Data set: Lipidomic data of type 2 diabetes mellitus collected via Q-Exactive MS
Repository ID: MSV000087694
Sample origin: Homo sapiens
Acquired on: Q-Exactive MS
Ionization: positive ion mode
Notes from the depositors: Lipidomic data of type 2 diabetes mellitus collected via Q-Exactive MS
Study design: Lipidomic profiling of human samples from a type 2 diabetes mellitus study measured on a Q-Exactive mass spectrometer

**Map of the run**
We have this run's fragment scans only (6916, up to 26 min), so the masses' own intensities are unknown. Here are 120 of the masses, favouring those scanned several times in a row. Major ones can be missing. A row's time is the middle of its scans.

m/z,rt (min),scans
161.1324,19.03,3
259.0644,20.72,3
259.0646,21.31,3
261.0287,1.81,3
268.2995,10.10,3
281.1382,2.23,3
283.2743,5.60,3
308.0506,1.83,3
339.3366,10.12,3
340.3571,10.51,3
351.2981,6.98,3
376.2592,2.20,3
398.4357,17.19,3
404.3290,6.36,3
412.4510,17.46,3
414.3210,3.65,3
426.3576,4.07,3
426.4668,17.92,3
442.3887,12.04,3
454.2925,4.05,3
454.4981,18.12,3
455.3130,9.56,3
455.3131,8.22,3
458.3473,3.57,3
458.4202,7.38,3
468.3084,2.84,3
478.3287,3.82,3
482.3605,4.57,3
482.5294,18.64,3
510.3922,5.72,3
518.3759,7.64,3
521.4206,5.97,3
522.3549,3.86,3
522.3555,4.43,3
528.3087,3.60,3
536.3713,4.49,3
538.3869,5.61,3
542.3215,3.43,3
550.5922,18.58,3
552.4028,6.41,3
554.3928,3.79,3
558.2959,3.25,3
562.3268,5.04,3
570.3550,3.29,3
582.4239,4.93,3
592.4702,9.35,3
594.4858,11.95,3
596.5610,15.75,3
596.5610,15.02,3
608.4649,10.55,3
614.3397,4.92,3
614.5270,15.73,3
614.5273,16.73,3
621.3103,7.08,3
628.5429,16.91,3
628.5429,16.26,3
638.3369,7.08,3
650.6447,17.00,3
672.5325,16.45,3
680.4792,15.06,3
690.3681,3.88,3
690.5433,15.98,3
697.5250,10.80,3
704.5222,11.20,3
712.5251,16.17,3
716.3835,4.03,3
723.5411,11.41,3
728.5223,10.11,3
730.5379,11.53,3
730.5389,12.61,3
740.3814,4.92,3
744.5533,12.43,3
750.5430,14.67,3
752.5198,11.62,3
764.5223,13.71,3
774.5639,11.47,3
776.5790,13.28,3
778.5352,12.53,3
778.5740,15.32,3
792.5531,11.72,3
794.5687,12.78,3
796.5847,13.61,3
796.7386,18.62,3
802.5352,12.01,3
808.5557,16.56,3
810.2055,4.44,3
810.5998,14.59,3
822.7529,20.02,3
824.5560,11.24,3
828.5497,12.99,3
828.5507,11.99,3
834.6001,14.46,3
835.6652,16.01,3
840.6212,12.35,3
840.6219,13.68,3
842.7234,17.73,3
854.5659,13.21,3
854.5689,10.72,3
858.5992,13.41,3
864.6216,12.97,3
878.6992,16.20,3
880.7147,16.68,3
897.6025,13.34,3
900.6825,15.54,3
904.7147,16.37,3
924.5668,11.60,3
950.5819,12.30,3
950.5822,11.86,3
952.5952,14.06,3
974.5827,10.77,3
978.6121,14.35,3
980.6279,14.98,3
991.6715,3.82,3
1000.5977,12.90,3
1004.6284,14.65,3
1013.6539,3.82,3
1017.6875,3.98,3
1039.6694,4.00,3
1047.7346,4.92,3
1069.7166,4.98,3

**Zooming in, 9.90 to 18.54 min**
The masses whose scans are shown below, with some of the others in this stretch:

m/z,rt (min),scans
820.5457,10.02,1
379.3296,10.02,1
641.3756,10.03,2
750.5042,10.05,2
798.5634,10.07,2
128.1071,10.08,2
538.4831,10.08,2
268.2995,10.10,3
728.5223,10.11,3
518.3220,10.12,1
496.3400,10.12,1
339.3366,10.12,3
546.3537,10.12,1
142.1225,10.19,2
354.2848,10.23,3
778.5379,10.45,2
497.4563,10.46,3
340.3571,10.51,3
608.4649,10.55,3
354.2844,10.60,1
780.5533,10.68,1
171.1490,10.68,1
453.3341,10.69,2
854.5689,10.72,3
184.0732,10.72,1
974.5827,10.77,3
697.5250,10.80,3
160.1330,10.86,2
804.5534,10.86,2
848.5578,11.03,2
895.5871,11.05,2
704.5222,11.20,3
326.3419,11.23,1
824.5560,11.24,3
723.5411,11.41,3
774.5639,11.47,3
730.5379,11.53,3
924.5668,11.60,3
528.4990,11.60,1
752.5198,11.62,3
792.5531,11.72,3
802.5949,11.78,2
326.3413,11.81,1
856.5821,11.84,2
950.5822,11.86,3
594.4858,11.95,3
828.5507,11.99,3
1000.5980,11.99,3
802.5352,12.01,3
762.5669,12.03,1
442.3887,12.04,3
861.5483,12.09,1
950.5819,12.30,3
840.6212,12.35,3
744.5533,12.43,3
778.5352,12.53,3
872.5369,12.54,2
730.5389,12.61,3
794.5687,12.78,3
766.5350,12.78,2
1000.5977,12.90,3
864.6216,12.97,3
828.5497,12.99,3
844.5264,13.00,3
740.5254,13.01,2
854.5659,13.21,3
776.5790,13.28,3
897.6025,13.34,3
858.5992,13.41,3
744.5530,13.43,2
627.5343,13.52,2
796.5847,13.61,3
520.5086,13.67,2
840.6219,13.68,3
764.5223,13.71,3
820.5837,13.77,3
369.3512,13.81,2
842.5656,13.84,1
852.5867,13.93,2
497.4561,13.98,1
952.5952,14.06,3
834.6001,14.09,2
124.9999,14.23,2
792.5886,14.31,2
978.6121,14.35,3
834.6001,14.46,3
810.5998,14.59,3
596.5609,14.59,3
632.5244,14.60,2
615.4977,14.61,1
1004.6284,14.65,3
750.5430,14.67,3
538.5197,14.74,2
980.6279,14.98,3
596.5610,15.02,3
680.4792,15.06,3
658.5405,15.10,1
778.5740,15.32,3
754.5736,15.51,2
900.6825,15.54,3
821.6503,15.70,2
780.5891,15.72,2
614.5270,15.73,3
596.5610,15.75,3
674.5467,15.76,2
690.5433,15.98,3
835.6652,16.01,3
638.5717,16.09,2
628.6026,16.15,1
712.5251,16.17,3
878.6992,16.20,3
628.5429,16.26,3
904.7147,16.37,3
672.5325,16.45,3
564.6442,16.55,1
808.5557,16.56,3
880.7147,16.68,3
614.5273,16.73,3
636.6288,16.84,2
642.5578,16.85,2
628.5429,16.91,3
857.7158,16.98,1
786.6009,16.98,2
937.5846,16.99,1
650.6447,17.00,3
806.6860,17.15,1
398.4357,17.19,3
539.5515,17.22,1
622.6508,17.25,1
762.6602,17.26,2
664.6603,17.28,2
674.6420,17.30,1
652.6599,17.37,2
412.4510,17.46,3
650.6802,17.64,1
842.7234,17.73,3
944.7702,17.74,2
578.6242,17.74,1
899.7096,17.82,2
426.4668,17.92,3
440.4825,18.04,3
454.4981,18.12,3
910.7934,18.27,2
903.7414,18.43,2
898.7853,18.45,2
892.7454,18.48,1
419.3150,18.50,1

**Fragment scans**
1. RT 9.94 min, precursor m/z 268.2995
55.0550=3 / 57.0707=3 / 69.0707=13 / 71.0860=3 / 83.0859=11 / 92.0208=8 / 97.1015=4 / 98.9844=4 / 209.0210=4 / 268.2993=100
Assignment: Ion formula C18H38N+; adduct and structure open. Confidence 1.00.

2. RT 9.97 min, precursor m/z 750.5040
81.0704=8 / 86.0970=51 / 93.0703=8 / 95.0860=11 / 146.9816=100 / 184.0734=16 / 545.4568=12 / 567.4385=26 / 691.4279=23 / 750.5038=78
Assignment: Ion C40H74NNaO8P+, likely [M+Na]+ of C40H74NO8P; structure open. Confidence 0.96. Class: Glycerophospholipids.

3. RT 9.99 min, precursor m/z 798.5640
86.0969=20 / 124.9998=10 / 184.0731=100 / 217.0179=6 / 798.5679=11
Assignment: Assigned product ions: 184.0731 C5H15NO4P+, 124.9998 C2H6O4P+, 86.0969 C5H12N+. [M+H]+ of PC 36:4;O, C44H80NO9P. Confidence 0.96.

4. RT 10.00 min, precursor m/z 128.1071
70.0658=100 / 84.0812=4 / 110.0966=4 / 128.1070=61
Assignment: Assigned ions: 110.0966 C7H12N+, 70.0658 C4H8N+. Ion formula C7H14NO+; adduct and structure open. Confidence 0.99.

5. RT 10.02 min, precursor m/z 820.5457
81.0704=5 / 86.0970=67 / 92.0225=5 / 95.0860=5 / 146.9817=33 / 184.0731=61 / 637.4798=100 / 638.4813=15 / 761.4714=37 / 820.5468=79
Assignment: Elutes with scan 3, and the two masses fit one molecule, C44H80NO9P, as [M+H]+ there and [M+Na]+ here. So this ion is probably C44H80NNaO9P+.

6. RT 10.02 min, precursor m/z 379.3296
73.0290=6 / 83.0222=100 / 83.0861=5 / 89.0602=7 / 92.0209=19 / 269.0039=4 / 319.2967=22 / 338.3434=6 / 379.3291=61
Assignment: Fragments with one fitting formula: 89.0602 C4H9O2+, 73.0290 C3H5O2+. Formula: undetermined. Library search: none.

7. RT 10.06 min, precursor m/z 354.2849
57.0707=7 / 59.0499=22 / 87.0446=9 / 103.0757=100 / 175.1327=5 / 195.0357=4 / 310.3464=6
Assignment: Ion C17H40NO6+, likely [M+NH4]+ of C17H36O6; structure open. Confidence 0.92.
Ranked candidates for C17H36O6 [M+NH4]+:
  CCCCOCCOCCOCOCCOCCOCCCC (0.41)
  something else (0.59)

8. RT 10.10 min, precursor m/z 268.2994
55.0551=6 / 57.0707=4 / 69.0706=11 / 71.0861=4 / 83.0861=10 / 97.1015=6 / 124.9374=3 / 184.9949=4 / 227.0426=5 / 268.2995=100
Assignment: Ion formula C18H38N+; adduct and structure open. Confidence 1.00.

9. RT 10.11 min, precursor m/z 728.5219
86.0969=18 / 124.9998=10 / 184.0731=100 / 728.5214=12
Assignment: Comes out with scan 2, and the two masses fit one molecule, C40H74NO8P, as [M+Na]+ there and [M+H]+ here. Fragment formulas: 184.0731 C5H15NO4P+, 124.9998 C2H6O4P+, 86.0969 C5H12N+. PC 32:3, C40H74NO8P, [M+H]+; phosphatidylcholine by its class-specific fragments. Only the total of carbons and double bonds is known.

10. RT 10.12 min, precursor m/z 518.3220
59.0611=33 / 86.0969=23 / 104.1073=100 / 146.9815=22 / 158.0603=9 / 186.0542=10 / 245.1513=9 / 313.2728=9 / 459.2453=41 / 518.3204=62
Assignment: Likely the lipid LPC 16:0 (C24H50NO7P, [M+Na]+). This scan alone may not settle the call. Confidence 0.88.

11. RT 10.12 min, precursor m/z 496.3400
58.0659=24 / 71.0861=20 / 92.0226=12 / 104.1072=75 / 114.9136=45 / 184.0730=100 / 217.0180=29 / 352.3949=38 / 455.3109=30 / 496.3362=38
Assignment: lysophosphatidylcholine; LPC 16:0; C24H50NO7P; [M+H]+.

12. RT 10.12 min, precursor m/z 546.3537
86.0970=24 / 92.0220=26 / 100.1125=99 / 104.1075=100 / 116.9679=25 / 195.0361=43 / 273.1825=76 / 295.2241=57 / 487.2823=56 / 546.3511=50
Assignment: Losses from the precursor: C3H9N to 487.2823. Tentatively the lipid LPC 18:0 (C26H54NO7P, [M+Na]+). Confidence 0.56.

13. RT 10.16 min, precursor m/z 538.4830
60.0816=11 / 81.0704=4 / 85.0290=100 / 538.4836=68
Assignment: acylcarnitine; CAR 26:1; C33H63NO4; [M+H]+. Double-bond position and branching are not determined.

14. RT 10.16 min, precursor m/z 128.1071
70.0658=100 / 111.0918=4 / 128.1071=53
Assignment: Ion formula C7H14NO+; adduct and structure open. Confidence 0.99.

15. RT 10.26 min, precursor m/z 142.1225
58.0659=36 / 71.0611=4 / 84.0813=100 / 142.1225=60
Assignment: Ion C8H16NO+, likely [M+H]+ of C8H15NO; structure open. Confidence 0.72.

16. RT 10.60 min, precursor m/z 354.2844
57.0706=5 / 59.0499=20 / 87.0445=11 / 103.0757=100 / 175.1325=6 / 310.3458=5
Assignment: Fragment formulas: 175.1325 C9H19O3+, 103.0757 C5H11O2+, 87.0445 C4H7O2+, 59.0499 C3H7O+, 57.0706 C4H9+. Ion C17H40NO6+, likely [M+NH4]+ of C17H36O6; structure open. Confidence 0.94. Class: Organooxygen compounds.
Ranked candidates for C17H36O6 [M+NH4]+:
  CCCCOCCOCCOCOCCOCCOCCCC (0.42)
  something else (0.58)

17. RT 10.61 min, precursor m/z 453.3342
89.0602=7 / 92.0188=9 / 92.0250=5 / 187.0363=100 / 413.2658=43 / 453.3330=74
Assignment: Ion formula C28H46NaO3+; adduct and structure open. This ion alone may not settle the call. Confidence 0.94.

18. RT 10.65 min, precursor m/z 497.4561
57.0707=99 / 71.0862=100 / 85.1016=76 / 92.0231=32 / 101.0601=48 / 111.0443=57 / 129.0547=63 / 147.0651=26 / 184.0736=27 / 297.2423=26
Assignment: Fragments: 85.1016 C6H13+, 71.0862 C5H11+, 57.0707 C4H9+. Ion formula C31H61O4+; adduct and structure open. Confidence 0.99. Class: Fatty Acyls.

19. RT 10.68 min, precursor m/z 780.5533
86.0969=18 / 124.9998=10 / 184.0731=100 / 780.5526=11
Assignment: Fragment formulas: 184.0731 C5H15NO4P+, 86.0969 C5H12N+. phosphatidylcholine; PC 36:5; C44H78NO8P; [M+H]+.

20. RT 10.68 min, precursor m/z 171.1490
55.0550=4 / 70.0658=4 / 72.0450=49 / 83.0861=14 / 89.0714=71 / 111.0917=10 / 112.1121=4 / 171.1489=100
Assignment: Ion C9H19N2O+, likely [M+H]+ of C9H18N2O; structure open. Confidence 0.92.
Ranked candidates for C9H18N2O [M+H]+:
  3-Cyclohexyl-1,1-dimethylurea, CN(C)C(=O)NC1CCCCC1 (0.28)
  something else (0.72)

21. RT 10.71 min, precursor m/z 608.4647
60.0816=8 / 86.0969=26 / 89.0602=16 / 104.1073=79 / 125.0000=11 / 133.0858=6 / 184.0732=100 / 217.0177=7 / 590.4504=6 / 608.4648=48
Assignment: LPC 24:0, C32H66NO7P, [M+H]+; lysophosphatidylcholine by its class-specific fragments.

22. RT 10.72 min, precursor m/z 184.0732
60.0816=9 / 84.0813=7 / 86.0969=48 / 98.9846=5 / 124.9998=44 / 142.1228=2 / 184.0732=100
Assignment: Ion formula C5H15NO4P+; adduct and structure open. Confidence 1.00.

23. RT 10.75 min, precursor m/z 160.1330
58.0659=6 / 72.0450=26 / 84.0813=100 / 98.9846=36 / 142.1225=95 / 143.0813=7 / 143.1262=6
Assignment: Ion formula C8H18NO2+; adduct and structure open. Confidence 1.00.

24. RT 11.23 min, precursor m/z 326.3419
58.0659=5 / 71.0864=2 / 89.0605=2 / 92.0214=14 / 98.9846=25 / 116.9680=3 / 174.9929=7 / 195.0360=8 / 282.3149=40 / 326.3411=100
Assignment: Tentative composition C21H44NO+. The call may need more than this one scan.

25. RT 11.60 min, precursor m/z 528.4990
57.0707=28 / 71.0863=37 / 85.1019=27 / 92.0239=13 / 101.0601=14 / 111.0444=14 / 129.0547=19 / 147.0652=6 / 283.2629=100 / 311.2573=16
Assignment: Ion C32H66NO4+, likely [M+NH4]+ of C32H62O4; structure open. Confidence 0.97. Class: Fatty Acyls.
Ranked candidates for C32H62O4 [M+NH4]+:
  ditridecyl hexanedioate, CCCCCCCCCCCCCOC(=O)CCCCC(=O)OCCCCCCCCCCCCC (0.06)
  bis(11-methyldodecyl) hexanedioate, CC(C)CCCCCCCCCCOC(=O)CCCCC(=O)OCCCCCCCCCCC(C)C (0.05)
  something else (0.89)

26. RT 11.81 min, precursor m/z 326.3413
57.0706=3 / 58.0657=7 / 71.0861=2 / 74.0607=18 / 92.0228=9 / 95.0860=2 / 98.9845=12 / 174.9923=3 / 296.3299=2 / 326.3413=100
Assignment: Fragment formulas: 95.0860 C7H11+, 74.0607 C3H8NO+, 71.0861 C5H11+, 58.0657 C3H8N+, 57.0706 C4H9+. Ion C21H44NO+, likely [M+H]+ of C21H43NO; structure open. Confidence 0.79.
Ranked candidates for C21H43NO [M+H]+:
  N-methyl-N-octadecylacetamide, CCCCCCCCCCCCCCCCCCN(C)C(C)=O (0.06)
  N-nonadecylacetamide, CCCCCCCCCCCCCCCCCCCNC(C)=O (0.05)
  something else (0.89)

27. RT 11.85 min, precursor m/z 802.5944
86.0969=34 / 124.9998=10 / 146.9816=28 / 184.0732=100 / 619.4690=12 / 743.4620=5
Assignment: Fragments: 184.0732 C5H15NO4P+, 86.0969 C5H12N+. Likely the lipid PC 36:2;O (C44H84NO9P, [M+H]+). Confidence 0.89.

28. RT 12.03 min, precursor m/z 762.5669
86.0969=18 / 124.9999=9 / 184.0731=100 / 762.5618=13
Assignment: Tentatively the lipid PC 33:1;O (C41H81NO9P, [M]+). Confidence 0.87.

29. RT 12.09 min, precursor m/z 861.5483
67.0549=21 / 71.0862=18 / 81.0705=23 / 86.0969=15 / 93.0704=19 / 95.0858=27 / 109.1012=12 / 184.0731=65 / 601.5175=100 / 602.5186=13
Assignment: Fragments with one fitting formula: 95.0858 C7H11+, 93.0704 C7H9+, 81.0705 C6H9+, 71.0862 C5H11+, 67.0549 C5H7+. Formula: undetermined. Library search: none.

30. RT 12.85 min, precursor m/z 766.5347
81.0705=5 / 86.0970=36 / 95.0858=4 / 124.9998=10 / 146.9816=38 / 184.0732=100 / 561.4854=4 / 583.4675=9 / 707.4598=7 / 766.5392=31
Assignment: Tentative composition C41H78NNaO8P+. Confidence 0.77. Class: Glycerophospholipids.

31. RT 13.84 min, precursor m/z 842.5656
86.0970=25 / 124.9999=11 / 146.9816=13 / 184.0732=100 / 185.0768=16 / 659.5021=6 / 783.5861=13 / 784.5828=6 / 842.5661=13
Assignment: Tentative composition C47H82NNaO8P+. Confidence 0.84.

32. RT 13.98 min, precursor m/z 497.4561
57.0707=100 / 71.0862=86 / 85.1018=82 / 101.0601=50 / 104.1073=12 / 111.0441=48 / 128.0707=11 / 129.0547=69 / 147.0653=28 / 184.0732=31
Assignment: Fragments with one fitting formula: 129.0547 C6H9O3+, 111.0441 C6H7O2+, 101.0601 C5H9O2+, 85.1018 C6H13+, 71.0862 C5H11+. Formula: undetermined. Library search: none.

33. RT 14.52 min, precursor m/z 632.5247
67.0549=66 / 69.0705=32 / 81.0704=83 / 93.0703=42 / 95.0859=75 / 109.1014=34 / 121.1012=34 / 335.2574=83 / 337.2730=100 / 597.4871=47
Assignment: Assigned product ions: 95.0859 C7H11+, 81.0704 C6H9+, 67.0549 C5H7+. diacylglycerol; DG 18:2_18:3; C39H66O5; [M+NH4]+.

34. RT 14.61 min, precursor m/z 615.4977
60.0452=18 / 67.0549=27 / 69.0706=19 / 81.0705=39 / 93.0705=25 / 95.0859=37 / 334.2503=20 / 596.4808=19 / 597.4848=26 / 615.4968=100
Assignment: Elutes with scan 33, and the two masses fit one molecule, C39H66O5, as [M+NH4]+ there and [M+H]+ here. So this ion is probably C39H67O5+.

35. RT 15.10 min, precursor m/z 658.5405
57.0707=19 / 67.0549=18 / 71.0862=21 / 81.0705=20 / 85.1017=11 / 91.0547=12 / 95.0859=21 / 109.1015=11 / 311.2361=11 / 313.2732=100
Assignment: Ion formula C41H72NO5+; adduct and structure open. Confidence 1.00.

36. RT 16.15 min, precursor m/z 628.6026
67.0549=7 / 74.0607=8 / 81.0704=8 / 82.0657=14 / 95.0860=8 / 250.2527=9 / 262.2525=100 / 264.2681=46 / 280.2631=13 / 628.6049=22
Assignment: Cer 42:3;O2, C42H79NO3, [M+H-H2O]+; ceramide by its class-specific fragments.

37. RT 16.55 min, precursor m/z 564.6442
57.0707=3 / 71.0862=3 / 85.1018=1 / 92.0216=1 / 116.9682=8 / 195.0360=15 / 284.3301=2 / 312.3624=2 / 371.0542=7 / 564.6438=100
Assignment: Fragments with one fitting formula: 85.1018 C6H13+, 71.0862 C5H11+. Formula: undetermined. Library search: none.

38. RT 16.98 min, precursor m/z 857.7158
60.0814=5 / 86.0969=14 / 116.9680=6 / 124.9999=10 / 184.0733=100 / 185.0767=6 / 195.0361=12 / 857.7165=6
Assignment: Tentatively the lipid PC O-42:2 (C50H98NO7P, [M+H]+). What was isolated is the M+1 isotope of that ion. Confidence 0.70.

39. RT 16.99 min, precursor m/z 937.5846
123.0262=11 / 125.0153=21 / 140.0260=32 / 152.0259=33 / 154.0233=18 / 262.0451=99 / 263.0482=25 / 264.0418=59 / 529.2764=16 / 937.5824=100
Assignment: Formula: undetermined. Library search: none.

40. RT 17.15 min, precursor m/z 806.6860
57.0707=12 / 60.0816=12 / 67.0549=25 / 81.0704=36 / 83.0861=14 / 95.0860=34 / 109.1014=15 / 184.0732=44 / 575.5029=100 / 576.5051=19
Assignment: Fragments with one fitting formula: 109.1014 C8H13+, 95.0860 C7H11+, 83.0861 C6H11+, 81.0704 C6H9+, 67.0549 C5H7+. Formula: undetermined. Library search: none.

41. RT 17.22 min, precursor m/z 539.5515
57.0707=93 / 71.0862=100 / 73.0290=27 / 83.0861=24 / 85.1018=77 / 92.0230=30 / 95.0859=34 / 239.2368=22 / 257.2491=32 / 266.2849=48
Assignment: Tentative composition C34H71N2O2+. This ion alone may not settle the call. Confidence 0.78.

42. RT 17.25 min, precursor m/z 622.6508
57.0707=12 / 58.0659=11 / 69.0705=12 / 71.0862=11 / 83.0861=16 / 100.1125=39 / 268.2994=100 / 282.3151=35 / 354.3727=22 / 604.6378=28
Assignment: Ion C41H84NO2+, likely [M+H]+ of C41H83NO2; structure open.

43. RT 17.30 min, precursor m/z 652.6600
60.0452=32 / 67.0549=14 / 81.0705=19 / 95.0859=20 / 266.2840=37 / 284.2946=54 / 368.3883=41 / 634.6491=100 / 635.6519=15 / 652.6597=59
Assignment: Likely the lipid Cer 42:0;O2 (C42H85NO3, [M+H]+).

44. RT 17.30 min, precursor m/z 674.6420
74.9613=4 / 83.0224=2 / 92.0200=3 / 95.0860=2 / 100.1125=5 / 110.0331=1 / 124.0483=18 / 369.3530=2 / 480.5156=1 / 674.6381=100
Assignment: Comes out with scan 43, and together they fit one molecule, C42H85NO3, as [M+H]+ there and [M+Na]+ here. Going by this scan only: Fragments with one fitting formula: 100.1125 C6H14N+, 95.0860 C7H11+. Formula: undetermined. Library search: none.

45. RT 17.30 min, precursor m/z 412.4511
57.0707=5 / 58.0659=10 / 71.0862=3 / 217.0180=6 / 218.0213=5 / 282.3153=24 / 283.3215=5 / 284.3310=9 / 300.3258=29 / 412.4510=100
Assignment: Ion C27H58NO+, likely [M]+ of C27H58NO; structure open.

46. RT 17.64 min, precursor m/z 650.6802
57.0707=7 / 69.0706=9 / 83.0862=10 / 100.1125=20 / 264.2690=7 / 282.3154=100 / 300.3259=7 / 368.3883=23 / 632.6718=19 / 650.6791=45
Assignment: Losses from the precursor: H2O to 632.6718. Tentative composition C43H88NO2+. Confidence 0.69. Class: Sphingolipids.
Ranked candidates for C43H87NO2 [M+H]+:
  CCCCCCCCCCCCCCCCCCCCCCCC(=O)NC(CC)C(O)CCCCCCCCCCCCCCC (in silico) (0.13)
  CCCCCCCCCCCCCCCCCCCCCCCC(=O)NC(C)C(O)CCCCCCCCCCCCCCCC (in silico) (0.03)
  something else (0.84)

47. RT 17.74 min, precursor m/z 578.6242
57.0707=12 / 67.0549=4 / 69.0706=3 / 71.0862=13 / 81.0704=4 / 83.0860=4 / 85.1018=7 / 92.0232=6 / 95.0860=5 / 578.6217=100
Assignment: Fragments with one fitting formula: 95.0860 C7H11+, 85.1018 C6H13+, 83.0860 C6H11+, 81.0704 C6H9+, 71.0862 C5H11+. Formula: undetermined. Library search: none.

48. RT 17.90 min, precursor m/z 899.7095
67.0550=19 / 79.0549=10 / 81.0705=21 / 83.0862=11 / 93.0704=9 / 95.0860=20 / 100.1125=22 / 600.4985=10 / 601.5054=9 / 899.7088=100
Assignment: Assigned ions: 95.0860 C7H11+, 83.0862 C6H11+, 81.0705 C6H9+, 67.0550 C5H7+. Tentative composition C57H96NaO6+. Confidence 0.90. Class: Glycerolipids.

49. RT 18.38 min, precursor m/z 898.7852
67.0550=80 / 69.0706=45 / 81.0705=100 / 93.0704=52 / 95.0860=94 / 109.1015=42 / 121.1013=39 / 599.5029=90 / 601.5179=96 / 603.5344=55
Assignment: Lipid: TG 54:5 (C57H100O6, [M+NH4]+).

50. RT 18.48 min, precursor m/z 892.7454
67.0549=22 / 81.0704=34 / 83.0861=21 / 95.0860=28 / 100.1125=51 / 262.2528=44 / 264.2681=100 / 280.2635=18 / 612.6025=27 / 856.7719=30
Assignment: Tentative composition C56H100NaO6+. What was isolated is the M+1 isotope of that ion.

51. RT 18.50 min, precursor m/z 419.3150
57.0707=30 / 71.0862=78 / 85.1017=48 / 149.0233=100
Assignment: Ion C26H43O4+, likely [M+H]+ of C26H42O4; structure open. Confidence 0.98. Class: Benzene and substituted derivatives.

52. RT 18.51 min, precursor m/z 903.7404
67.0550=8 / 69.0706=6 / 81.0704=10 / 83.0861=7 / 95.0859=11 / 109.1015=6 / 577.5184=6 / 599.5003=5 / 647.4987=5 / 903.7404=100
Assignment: Elutes with scan 49, and the two masses fit one molecule, C57H100O6, as [M+NH4]+ there and [M+Na]+ here. So this ion is probably C57H100NaO6+.

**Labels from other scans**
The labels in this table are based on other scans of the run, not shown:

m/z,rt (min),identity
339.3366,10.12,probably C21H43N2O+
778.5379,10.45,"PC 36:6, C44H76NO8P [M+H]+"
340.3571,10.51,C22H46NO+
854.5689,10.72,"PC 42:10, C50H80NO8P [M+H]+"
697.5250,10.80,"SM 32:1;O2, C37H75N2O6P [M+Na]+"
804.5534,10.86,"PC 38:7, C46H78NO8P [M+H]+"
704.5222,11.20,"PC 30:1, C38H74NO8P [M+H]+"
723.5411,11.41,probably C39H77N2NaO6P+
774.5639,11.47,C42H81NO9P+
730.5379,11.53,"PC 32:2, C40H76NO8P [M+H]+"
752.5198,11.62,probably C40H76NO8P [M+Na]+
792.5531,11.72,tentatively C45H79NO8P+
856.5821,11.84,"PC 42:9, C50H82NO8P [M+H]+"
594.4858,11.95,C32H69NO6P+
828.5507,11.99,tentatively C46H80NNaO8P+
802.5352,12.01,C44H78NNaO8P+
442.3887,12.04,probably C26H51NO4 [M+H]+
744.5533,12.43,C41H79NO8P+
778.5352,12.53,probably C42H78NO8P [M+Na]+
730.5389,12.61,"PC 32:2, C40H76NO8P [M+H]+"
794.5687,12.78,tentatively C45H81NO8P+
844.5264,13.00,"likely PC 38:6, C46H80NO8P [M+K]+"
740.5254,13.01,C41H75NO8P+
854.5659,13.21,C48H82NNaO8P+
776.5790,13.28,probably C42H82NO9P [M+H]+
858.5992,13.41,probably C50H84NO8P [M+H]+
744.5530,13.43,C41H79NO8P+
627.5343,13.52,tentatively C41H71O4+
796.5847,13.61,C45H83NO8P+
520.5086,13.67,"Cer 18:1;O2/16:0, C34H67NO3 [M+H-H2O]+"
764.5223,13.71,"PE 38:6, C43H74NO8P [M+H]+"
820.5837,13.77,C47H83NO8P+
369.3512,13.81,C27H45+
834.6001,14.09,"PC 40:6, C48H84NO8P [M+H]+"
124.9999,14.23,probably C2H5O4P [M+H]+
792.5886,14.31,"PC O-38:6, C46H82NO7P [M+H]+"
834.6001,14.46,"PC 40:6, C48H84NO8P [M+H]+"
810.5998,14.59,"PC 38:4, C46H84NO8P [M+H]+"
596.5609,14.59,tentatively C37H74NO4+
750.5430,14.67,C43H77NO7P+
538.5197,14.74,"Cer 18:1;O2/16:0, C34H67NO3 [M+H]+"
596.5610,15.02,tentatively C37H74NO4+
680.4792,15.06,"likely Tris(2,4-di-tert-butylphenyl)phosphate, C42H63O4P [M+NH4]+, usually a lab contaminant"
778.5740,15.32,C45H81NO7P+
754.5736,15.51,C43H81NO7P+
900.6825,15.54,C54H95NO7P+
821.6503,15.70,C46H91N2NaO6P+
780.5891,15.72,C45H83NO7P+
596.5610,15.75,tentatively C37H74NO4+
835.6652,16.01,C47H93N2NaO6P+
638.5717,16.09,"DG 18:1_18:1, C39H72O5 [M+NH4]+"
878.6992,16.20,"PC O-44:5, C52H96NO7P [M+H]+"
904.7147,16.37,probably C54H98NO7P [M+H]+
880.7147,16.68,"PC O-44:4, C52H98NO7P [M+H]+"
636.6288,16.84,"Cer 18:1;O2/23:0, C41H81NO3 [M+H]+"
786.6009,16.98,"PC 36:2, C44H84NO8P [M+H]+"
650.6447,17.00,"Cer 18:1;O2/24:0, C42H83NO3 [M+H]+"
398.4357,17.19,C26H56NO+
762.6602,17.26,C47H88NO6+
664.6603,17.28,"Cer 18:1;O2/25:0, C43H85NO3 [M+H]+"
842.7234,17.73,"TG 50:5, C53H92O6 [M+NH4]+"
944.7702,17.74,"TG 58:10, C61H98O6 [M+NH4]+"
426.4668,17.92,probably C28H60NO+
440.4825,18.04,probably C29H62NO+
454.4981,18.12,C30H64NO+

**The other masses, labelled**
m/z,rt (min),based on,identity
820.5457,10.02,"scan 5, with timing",probably [M+Na]+ of the molecule that gives 798.5634 (PC 36:4;O)
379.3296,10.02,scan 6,unknown
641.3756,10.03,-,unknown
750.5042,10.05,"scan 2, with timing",probably [M+Na]+ of the molecule that gives 728.5223 (PC 32:3)
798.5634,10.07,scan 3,"PC 36:4;O, C44H80NO9P [M+H]+"
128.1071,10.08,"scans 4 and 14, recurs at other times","C7H14NO+ (perhaps background, or a peak's tail)"
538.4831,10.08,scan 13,"CAR 26:1, C33H63NO4 [M+H]+"
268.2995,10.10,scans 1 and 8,C18H38N+
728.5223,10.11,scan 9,"PC 32:3, C40H74NO8P [M+H]+"
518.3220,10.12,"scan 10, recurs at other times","likely LPC 16:0, C24H50NO7P [M+Na]+ (perhaps background, or a peak's tail)"
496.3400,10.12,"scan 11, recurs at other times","LPC 16:0, C24H50NO7P [M+H]+ (perhaps background, or a peak's tail)"
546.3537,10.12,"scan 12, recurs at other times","tentatively LPC 18:0, C26H54NO7P [M+Na]+ (perhaps background, or a peak's tail)"
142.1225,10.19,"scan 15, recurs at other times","probably C8H15NO [M+H]+ (perhaps background, or a peak's tail)"
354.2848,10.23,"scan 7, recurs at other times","probably C17H36O6 [M+NH4]+ (perhaps background, or a peak's tail)"
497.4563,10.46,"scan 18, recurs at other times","C31H61O4+ (perhaps background, or a peak's tail)"
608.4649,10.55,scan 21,"LPC 24:0, C32H66NO7P [M+H]+"
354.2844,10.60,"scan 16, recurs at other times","probably C17H36O6 [M+NH4]+ (perhaps background, or a peak's tail)"
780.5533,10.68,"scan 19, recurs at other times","PC 36:5, C44H78NO8P [M+H]+ (perhaps background, or a peak's tail)"
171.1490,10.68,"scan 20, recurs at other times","probably C9H18N2O [M+H]+ (perhaps background, or a peak's tail)"
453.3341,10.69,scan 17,probably C28H46NaO3+
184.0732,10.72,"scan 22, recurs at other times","C5H15NO4P+ (perhaps background, or a peak's tail)"
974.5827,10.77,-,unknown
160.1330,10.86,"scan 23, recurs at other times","C8H18NO2+ (perhaps background, or a peak's tail)"
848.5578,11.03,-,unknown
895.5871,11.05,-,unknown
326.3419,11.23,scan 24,tentatively C21H44NO+
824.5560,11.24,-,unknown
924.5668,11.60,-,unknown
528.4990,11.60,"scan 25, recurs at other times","probably C32H62O4 [M+NH4]+ (perhaps background, or a peak's tail)"
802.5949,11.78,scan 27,"likely PC 36:2;O, C44H84NO9P [M+H]+"
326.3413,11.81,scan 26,probably C21H43NO [M+H]+
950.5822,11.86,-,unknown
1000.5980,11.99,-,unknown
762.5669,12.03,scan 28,"tentatively PC 33:1;O, C41H81NO9P [M]+"
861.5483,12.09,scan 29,unknown
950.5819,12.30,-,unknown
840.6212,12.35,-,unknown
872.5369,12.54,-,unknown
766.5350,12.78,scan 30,tentatively C41H78NNaO8P+
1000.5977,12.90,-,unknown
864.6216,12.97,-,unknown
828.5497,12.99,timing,probably [M+Na]+ of the molecule that gives 844.5264 (likely PC 38:6)
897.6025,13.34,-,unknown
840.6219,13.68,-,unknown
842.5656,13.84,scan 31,tentatively C47H82NNaO8P+
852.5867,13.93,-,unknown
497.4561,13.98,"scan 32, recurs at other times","unknown (perhaps background, or a peak's tail)"
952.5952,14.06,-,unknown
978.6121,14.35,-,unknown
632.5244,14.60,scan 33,"DG 18:2_18:3, C39H66O5 [M+NH4]+"
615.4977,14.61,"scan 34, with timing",probably [M+H]+ of the molecule that gives 632.5244 (DG 18:2_18:3)
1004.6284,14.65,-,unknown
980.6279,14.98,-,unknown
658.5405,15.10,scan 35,C41H72NO5+
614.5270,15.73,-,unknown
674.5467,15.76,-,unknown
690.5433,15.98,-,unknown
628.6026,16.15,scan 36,"Cer 42:3;O2, C42H79NO3 [M+H-H2O]+"
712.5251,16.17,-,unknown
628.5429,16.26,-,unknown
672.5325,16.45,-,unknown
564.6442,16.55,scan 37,unknown
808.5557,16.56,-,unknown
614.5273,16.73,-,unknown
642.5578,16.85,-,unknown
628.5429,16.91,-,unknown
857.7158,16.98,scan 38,perhaps an isotope peak of C50H99NO7P+
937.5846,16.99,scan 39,unknown
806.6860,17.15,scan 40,unknown
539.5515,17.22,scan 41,tentatively C34H71N2O2+
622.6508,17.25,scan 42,probably C41H83NO2 [M+H]+
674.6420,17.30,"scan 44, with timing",probably [M+Na]+ of the molecule that gives 652.6599 (likely Cer 42:0;O2)
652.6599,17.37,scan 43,"likely Cer 42:0;O2, C42H85NO3 [M+H]+"
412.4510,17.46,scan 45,probably C27H58NO [M]+
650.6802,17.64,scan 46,tentatively C43H88NO2+
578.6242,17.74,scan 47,unknown
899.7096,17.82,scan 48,tentatively C57H96NaO6+
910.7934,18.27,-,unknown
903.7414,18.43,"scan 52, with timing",probably [M+Na]+ of the molecule that gives 898.7853 (TG 54:5)
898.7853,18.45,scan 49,"TG 54:5, C57H100O6 [M+NH4]+"
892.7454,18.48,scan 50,perhaps an isotope peak of C56H100NaO6+
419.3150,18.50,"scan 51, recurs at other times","probably C26H42O4 [M+H]+ (perhaps background, or a peak's tail)"

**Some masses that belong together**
- At 10.07 min, 2 masses probably come from one molecule, PC 36:4;O (C44H80NO9P): 798.5634 [M+H]+ and 820.5457 [M+Na]+.
- At 10.11 min, 2 masses probably come from one molecule, PC 32:3 (C40H74NO8P): 728.5223 [M+H]+ and 750.5042 [M+Na]+.
- At 13.00 min, 2 masses probably come from one molecule, likely PC 38:6 (C46H80NO8P): 844.5264 [M+K]+ and 828.5497 [M+Na]+.
- At 14.60 min, 2 masses probably come from one molecule, DG 18:2_18:3 (C39H66O5): 632.5244 [M+NH4]+ and 615.4977 [M+H]+.
- At 17.37 min, 2 masses probably come from one molecule, likely Cer 42:0;O2 (C42H85NO3): 652.6599 [M+H]+ and 674.6420 [M+Na]+.
- At 18.45 min, 2 masses probably come from one molecule, TG 54:5 (C57H100O6): 898.7853 [M+NH4]+ and 903.7414 [M+Na]+.